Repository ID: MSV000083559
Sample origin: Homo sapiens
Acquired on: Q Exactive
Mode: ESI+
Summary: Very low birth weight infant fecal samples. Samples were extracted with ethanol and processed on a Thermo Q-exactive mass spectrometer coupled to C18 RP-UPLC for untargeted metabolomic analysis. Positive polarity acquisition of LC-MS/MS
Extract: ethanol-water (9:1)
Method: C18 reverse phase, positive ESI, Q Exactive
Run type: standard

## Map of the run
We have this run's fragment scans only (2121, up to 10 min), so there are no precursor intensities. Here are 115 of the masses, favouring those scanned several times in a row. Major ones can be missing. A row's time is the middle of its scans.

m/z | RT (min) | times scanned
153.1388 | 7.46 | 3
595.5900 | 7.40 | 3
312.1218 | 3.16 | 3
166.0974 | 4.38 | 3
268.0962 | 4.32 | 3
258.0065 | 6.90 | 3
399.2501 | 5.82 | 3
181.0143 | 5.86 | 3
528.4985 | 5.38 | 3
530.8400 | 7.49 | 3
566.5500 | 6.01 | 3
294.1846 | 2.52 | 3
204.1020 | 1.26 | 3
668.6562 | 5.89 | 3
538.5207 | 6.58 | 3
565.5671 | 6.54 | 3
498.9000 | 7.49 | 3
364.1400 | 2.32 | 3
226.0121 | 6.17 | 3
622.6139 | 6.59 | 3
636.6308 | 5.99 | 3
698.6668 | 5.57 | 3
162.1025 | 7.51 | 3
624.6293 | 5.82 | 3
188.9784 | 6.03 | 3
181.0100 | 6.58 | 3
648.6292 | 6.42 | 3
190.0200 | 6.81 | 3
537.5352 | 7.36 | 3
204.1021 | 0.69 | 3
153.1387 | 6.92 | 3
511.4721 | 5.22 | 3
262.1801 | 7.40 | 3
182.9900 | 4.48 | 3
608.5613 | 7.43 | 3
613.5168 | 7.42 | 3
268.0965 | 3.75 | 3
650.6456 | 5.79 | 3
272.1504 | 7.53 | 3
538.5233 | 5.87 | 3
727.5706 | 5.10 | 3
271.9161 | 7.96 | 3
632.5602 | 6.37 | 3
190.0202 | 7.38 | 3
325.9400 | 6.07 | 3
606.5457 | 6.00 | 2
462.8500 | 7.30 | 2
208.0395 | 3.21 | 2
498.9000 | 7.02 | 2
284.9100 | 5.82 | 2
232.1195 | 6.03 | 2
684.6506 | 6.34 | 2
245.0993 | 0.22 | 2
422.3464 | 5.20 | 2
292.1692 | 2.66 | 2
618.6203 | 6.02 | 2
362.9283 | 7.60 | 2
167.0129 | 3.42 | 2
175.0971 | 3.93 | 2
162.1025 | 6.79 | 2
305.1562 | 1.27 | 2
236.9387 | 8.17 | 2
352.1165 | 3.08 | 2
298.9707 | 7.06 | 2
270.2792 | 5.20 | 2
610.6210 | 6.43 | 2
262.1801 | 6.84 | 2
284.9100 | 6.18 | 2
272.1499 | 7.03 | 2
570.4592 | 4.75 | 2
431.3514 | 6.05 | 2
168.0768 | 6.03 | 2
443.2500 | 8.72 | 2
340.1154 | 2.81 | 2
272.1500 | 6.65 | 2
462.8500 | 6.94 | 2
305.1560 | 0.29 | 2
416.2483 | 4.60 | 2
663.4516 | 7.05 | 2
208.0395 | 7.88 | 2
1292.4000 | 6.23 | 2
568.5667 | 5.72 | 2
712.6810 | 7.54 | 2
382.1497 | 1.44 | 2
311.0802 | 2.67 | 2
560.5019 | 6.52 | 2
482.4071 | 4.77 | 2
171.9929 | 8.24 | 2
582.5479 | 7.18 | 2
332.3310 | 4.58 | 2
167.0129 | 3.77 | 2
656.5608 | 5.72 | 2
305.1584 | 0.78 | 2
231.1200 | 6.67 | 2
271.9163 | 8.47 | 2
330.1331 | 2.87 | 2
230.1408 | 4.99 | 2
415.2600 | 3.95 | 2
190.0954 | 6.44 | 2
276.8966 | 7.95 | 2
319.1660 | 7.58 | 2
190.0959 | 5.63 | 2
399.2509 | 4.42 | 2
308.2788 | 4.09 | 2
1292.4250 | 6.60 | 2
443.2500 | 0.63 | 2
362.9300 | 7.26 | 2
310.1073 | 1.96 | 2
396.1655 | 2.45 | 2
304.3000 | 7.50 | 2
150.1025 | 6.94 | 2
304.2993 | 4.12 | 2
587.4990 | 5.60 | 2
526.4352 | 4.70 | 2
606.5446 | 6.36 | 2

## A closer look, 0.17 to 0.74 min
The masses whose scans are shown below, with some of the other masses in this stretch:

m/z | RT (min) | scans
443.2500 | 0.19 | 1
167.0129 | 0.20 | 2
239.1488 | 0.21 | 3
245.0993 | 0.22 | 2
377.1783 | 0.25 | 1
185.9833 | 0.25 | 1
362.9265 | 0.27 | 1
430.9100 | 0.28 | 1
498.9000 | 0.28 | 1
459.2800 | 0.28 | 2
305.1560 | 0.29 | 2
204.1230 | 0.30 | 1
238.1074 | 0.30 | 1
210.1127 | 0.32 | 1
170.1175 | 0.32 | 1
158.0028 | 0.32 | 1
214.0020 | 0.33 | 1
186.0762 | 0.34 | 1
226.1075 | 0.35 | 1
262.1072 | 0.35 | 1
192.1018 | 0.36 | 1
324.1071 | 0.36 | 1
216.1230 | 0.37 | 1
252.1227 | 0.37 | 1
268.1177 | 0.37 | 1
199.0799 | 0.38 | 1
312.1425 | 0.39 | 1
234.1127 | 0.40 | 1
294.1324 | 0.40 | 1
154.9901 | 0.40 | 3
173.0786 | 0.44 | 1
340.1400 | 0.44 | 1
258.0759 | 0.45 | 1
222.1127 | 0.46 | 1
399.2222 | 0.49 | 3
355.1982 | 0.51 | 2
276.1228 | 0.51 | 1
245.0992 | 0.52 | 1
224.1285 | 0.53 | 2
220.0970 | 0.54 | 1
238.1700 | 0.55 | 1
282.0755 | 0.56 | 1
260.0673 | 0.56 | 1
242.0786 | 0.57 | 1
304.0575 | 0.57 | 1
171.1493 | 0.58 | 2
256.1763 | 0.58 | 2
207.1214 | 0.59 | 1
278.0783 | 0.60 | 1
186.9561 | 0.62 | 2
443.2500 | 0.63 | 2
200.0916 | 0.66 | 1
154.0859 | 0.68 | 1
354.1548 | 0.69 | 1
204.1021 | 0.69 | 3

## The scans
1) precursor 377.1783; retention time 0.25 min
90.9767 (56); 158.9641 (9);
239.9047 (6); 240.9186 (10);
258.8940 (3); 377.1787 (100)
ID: The ion is C15H30NaO9+. Another ion of the same compound would help confirm this.

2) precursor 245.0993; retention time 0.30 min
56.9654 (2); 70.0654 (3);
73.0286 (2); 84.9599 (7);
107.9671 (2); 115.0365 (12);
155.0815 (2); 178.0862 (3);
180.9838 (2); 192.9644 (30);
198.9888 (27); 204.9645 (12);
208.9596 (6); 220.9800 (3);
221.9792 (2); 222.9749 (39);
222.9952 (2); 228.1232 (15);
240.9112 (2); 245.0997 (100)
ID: Ion formula probably C9H18NaO6+. A better scan would help confirm this. Much of the strong signal is not assigned to this ion.

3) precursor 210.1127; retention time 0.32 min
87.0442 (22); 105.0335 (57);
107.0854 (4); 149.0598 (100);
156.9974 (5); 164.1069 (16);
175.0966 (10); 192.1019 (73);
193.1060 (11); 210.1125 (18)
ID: [M+H]+ of C11H15NO3; best candidate, uncertain: N,N-bis(2-hydroxyethyl)benzamide, O=C(c1ccccc1)N(CCO)CCO.
Ranked candidates for C11H15NO3 [M+H]+:
- N,N-bis(2-hydroxyethyl)benzamide, O=C(c1ccccc1)N(CCO)CCO 52%
- NCCOC(=O)CCc1ccccc1O 4%
- other 44%
Fragment ions:
- 87.0442 C4H7O2+
- 105.0335 C7H5O+
- 107.0854 C8H11+
- 149.0598 C9H9O2+ (loss of C2H7NO)
- 164.1069 C10H14NO+ (loss of CH2O2)
- 192.1019 C11H14NO2+ (loss of H2O)
- 210.1125 precursor

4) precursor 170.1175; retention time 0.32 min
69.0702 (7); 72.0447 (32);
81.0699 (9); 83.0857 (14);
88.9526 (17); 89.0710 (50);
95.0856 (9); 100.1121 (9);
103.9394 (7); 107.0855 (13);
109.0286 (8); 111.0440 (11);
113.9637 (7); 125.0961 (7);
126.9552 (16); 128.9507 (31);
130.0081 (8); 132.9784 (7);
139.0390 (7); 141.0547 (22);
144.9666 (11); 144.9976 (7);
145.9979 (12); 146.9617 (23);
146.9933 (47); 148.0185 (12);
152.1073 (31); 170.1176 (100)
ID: Ion formula probably C9H16NO2+. Much of the strong signal is not assigned to this ion.

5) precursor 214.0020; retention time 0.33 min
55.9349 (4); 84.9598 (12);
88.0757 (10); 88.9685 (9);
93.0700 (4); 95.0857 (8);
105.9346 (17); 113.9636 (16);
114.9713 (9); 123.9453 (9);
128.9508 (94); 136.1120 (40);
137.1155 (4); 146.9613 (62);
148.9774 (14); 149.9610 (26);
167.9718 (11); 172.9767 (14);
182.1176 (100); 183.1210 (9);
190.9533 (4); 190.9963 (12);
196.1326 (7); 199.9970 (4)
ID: Likely inorganic or metal-containing ion.

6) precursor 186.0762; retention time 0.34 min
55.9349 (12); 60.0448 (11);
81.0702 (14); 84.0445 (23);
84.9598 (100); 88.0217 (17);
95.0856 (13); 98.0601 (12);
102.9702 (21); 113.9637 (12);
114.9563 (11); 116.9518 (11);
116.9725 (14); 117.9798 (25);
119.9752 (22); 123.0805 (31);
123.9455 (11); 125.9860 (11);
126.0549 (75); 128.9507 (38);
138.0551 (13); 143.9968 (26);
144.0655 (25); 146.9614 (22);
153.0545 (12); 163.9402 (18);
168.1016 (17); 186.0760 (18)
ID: Ion formula probably C8H12NO4+. Much of the strong signal is not assigned to this ion.

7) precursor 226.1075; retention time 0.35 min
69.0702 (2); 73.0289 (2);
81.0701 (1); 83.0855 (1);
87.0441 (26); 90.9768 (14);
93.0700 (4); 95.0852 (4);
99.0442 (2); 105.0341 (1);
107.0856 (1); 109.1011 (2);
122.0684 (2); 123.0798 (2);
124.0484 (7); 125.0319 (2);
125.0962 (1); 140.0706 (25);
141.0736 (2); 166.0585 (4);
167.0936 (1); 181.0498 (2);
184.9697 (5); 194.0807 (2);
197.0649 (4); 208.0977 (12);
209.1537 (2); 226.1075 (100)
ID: Ion C11H16NO4+, likely [M+H]+ of C11H15NO4; structure open. A better scan would help confirm this.
Fragment ions:
- 69.0702 C5H9+
- 73.0289 C3H5O2+
- 81.0701 C6H9+
- 83.0855 C6H11+
- 87.0441 C4H7O2+
- 93.0700 C7H9+
- 95.0852 C7H11+
- 99.0442 C5H7O2+
- 105.0341 C7H5O+
- 107.0856 C8H11+
- 109.1011 C8H13+
- 123.0798 C8H11O+
- 125.0962 C8H13O+
- 140.0706 C7H10NO2+ (loss of C4H6O2)
- 181.0498 C9H9O4+ (loss of C2H7N)
- 194.0807 C10H12NO3+ (loss of CH4O)
- 208.0977 C11H14NO3+ (loss of H2O)
- 226.1075 precursor

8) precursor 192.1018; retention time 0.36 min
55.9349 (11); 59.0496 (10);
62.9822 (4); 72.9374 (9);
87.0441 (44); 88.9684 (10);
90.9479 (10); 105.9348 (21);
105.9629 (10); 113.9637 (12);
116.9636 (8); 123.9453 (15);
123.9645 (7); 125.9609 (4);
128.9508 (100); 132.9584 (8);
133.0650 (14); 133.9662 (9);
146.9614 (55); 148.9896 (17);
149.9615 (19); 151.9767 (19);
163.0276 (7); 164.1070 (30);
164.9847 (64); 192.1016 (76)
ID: Ion formula probably C11H14NO2+. Possibly formed in the source. Much of the strong signal is not assigned to this ion.

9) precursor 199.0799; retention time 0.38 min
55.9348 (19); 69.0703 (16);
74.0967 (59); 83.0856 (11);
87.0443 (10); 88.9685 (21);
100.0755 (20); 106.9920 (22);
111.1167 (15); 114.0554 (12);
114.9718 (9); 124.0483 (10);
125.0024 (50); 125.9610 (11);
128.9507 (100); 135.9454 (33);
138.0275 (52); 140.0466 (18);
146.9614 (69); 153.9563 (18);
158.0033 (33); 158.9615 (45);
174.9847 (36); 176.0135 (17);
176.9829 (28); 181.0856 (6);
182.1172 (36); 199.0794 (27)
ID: Ion formula probably C5H12N4NaO3+. Much of the strong signal is not assigned to this ion.

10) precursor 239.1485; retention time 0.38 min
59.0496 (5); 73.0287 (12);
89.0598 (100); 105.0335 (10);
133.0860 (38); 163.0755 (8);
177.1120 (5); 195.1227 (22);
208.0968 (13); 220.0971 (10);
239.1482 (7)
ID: The ion is C10H23O6+. Likely class: Organooxygen compounds. Possibly formed in the source.
Fragment ions:
- 59.0496 C3H7O+
- 73.0287 C3H5O2+
- 89.0598 C4H9O2+
- 105.0335 C7H5O+
- 133.0860 C6H13O3+
- 177.1120 C8H17O4+ (loss of C2H6O2)
- 195.1227 C8H19O5+ (loss of C2H4O)
- 239.1482 precursor

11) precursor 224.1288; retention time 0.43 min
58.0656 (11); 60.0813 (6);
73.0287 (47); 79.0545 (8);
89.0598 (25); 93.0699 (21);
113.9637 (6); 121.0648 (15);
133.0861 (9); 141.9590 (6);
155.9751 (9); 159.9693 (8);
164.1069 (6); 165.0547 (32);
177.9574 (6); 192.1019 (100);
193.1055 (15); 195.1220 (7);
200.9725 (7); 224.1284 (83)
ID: The ion is C12H18NO3+.
Fragment ions:
- 58.0656 C3H8N+
- 60.0813 C3H10N+
- 73.0287 C3H5O2+
- 79.0545 C6H7+
- 93.0699 C7H9+
- 121.0648 C8H9O+
- 164.1069 C10H14NO+ (loss of C2H4O2)
- 165.0547 C9H9O3+ (loss of C3H9N)
- 192.1019 C11H14NO2+ (loss of CH4O)
- 224.1284 precursor

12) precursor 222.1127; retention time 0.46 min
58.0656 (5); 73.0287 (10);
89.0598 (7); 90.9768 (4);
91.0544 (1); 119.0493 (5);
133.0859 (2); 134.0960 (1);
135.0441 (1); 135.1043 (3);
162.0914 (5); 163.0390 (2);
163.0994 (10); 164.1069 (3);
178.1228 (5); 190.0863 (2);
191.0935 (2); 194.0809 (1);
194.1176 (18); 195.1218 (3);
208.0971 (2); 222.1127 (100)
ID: The ion is C12H16NO3+.
Fragment ions:
- 58.0656 C3H8N+
- 73.0287 C3H5O2+
- 91.0544 C7H7+
- 119.0493 C8H7O+
- 134.0960 C9H12N+ (loss of C3H4O3)
- 135.0441 C8H7O2+ (loss of C4H9NO)
- 135.1043 C9H13N+•
- 162.0914 C10H12NO+ (loss of C2H4O2)
- 163.0390 C9H7O3+ (loss of C3H9N)
- 163.0994 C10H13NO+•
- 164.1069 C10H14NO+ (loss of C2H2O2)
- 178.1228 C11H16NO+ (loss of CO2)
- 190.0863 C11H12NO2+ (loss of CH4O)
- 191.0935 C11H13NO2+•
- 194.0809 C10H12NO3+ (loss of C2H4)
- 194.1176 C11H16NO2+ (loss of CO)
- 208.0971 C11H14NO3+ (loss of CH2)
- 222.1127 precursor

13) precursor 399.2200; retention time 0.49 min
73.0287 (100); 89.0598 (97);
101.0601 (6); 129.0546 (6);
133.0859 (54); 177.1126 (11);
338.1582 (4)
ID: Ion C17H35O10+, likely [M+H]+ of C17H34O10; structure open.
Ranked candidates for C17H34O10 [M+H]+:
- O=COCCOCCOCCOCCOCCOCCOCCOCCO (in silico) 17%
- O=C(O)CCOCCOCCOCCOCCOCCOCCOCCO 15%
- other 68%
Fragment ions:
- 73.0287 C3H5O2+
- 89.0598 C4H9O2+
- 101.0601 C5H9O2+
- 129.0546 C6H9O3+
- 133.0859 C6H13O3+
- 177.1126 C8H17O4+

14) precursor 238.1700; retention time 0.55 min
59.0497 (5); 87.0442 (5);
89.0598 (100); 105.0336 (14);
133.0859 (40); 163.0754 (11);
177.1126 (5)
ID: No confident match or formula.

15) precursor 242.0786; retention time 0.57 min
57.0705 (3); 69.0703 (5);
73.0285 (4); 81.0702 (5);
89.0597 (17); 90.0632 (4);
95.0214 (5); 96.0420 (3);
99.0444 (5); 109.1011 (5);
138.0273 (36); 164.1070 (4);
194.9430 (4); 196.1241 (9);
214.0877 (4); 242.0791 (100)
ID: Ion formula probably C12H13NNaO3+. A better scan would help confirm this.

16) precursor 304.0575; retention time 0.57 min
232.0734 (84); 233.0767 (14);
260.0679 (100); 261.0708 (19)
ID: Ion formula probably C16H11NNaO4+.
Ranked candidates for C16H11NO4 [M+Na]+:
- O=C(O)C(=O)N1c2ccccc2CC(=O)c2ccccc21 (in silico) 6%
- O=C(O)C(=O)N1c2ccccc2C2OC2c2ccccc21 (in silico) 4%
- other 90%
Fragment ions:
- 232.0734 C14H11NNaO+ (loss of C2O3)
- 260.0679 C15H11NNaO2+ (loss of CO2)

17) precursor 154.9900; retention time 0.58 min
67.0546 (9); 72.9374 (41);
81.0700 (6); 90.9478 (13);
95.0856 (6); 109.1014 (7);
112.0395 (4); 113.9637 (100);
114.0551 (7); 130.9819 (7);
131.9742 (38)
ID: Likely inorganic or metal-containing ion.

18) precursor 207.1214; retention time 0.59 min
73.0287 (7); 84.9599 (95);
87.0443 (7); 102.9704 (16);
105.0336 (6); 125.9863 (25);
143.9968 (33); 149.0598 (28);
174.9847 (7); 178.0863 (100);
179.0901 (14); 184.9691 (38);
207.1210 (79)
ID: Ion formula probably C9H19O5+. A better scan would help confirm this.

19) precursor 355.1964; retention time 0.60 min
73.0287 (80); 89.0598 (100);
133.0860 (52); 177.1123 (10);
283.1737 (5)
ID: Ion C15H31O9+, likely [M+H]+ of C15H30O9; structure open. Likely class: Carboxylic acids and derivatives.
Ranked candidates for C15H30O9 [M+H]+:
- O=COCCOCCOCCOCCOCCOCCOCCO (in silico) 22%
- other 78%
Fragment ions:
- 73.0287 C3H5O2+
- 89.0598 C4H9O2+
- 133.0860 C6H13O3+
- 177.1123 C8H17O4+
- 283.1737 C12H27O7+ (loss of C3H4O2)

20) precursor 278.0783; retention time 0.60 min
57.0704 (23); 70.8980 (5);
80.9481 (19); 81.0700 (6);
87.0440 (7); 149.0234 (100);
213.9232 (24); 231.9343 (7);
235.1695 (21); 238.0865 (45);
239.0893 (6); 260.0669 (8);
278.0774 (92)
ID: Fragments with one fitting formula: 87.0440 C4H7O2+, 81.0700 C6H9+, 57.0704 C4H9+.

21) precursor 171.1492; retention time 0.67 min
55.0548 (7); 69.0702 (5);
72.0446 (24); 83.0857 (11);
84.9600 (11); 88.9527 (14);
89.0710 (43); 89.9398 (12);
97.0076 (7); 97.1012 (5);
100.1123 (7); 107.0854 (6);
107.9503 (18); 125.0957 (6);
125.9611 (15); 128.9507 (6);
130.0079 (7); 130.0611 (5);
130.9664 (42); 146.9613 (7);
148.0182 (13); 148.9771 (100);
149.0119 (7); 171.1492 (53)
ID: Ion formula probably C9H19N2O+. Much of the strong signal is not assigned to this ion.

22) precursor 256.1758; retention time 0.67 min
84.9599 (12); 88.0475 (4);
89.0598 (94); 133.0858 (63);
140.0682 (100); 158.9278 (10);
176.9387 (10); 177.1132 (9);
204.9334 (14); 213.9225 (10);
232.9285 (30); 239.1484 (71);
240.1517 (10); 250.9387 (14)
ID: The ion is C10H26NO6+. Likely class: Organooxygen compounds.
Fragment ions:
- 89.0598 C4H9O2+
- 133.0858 C6H13O3+
- 177.1132 C8H17O4+
- 239.1484 C10H23O6+ (loss of NH3)

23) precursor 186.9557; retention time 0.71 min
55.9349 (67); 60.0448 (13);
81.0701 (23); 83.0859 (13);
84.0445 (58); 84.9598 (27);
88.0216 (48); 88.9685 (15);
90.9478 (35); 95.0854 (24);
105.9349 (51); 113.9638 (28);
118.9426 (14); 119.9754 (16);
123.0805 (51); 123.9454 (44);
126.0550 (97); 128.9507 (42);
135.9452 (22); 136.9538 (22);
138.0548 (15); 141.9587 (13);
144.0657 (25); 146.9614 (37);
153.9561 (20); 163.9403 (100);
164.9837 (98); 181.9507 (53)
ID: Likely inorganic or metal-containing ion.

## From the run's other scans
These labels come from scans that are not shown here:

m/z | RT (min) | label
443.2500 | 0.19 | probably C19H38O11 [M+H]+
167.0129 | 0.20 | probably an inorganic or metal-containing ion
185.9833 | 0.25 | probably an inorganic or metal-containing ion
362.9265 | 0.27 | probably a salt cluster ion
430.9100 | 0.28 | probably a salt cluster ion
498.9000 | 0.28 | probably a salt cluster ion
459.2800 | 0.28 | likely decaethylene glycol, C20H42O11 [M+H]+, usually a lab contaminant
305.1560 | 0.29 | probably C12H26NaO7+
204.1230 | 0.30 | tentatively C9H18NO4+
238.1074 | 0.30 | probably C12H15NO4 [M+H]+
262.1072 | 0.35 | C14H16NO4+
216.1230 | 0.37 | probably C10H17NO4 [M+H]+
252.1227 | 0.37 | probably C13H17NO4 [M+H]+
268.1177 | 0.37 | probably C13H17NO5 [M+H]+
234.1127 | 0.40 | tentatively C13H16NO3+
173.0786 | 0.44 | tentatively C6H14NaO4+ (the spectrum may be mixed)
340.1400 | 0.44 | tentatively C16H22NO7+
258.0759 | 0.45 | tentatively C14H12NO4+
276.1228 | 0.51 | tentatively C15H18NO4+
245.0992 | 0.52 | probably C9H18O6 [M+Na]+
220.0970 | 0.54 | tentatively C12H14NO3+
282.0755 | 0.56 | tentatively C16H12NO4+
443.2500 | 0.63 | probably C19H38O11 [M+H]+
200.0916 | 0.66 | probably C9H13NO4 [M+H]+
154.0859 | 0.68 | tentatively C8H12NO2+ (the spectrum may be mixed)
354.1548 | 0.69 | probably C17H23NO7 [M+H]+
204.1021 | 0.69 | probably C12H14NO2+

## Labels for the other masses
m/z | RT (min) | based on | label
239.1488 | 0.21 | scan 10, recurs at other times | C10H23O6+ (perhaps background, or a peak's tail)
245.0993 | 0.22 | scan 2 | tentatively C9H18NaO6+ (the spectrum may be mixed)
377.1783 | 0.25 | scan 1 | probably C15H30NaO9+
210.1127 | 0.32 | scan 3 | tentatively N,N-bis(2-hydroxyethyl)benzamide, C11H15NO3 [M+H]+, usually a lab contaminant
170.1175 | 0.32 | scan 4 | tentatively C9H16NO2+ (the spectrum may be mixed)
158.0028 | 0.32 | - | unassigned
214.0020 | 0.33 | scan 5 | probably an inorganic or metal-containing ion
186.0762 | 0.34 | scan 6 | tentatively C8H12NO4+ (the spectrum may be mixed)
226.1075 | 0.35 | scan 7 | probably C11H15NO4 [M+H]+
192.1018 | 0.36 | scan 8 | tentatively C11H14NO2+ (the spectrum may be mixed)
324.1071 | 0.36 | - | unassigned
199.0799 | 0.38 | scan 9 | tentatively C5H12N4NaO3+ (the spectrum may be mixed)
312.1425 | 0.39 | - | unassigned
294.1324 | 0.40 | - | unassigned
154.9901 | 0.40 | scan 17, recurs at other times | probably an inorganic or metal-containing ion (perhaps background, or a peak's tail)
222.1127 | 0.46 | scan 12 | C12H16NO3+
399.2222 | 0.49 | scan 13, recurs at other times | probably C17H34O10 [M+H]+ (perhaps background, or a peak's tail)
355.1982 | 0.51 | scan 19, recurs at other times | probably C15H30O9 [M+H]+ (perhaps background, or a peak's tail)
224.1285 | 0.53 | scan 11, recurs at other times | C12H18NO3+ (perhaps background, or a peak's tail)
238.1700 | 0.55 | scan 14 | unassigned
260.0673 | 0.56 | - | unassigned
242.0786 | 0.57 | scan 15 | tentatively C12H13NNaO3+
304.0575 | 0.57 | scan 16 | tentatively C16H11NNaO4+
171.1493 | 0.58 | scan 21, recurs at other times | tentatively C9H19N2O+ (the spectrum may be mixed) (perhaps background, or a peak's tail)
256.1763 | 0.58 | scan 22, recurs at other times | C10H26NO6+ (perhaps background, or a peak's tail)
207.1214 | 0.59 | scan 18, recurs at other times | tentatively C9H19O5+ (perhaps background, or a peak's tail)
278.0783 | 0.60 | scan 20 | unassigned
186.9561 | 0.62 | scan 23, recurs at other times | probably an inorganic or metal-containing ion (perhaps background, or a peak's tail)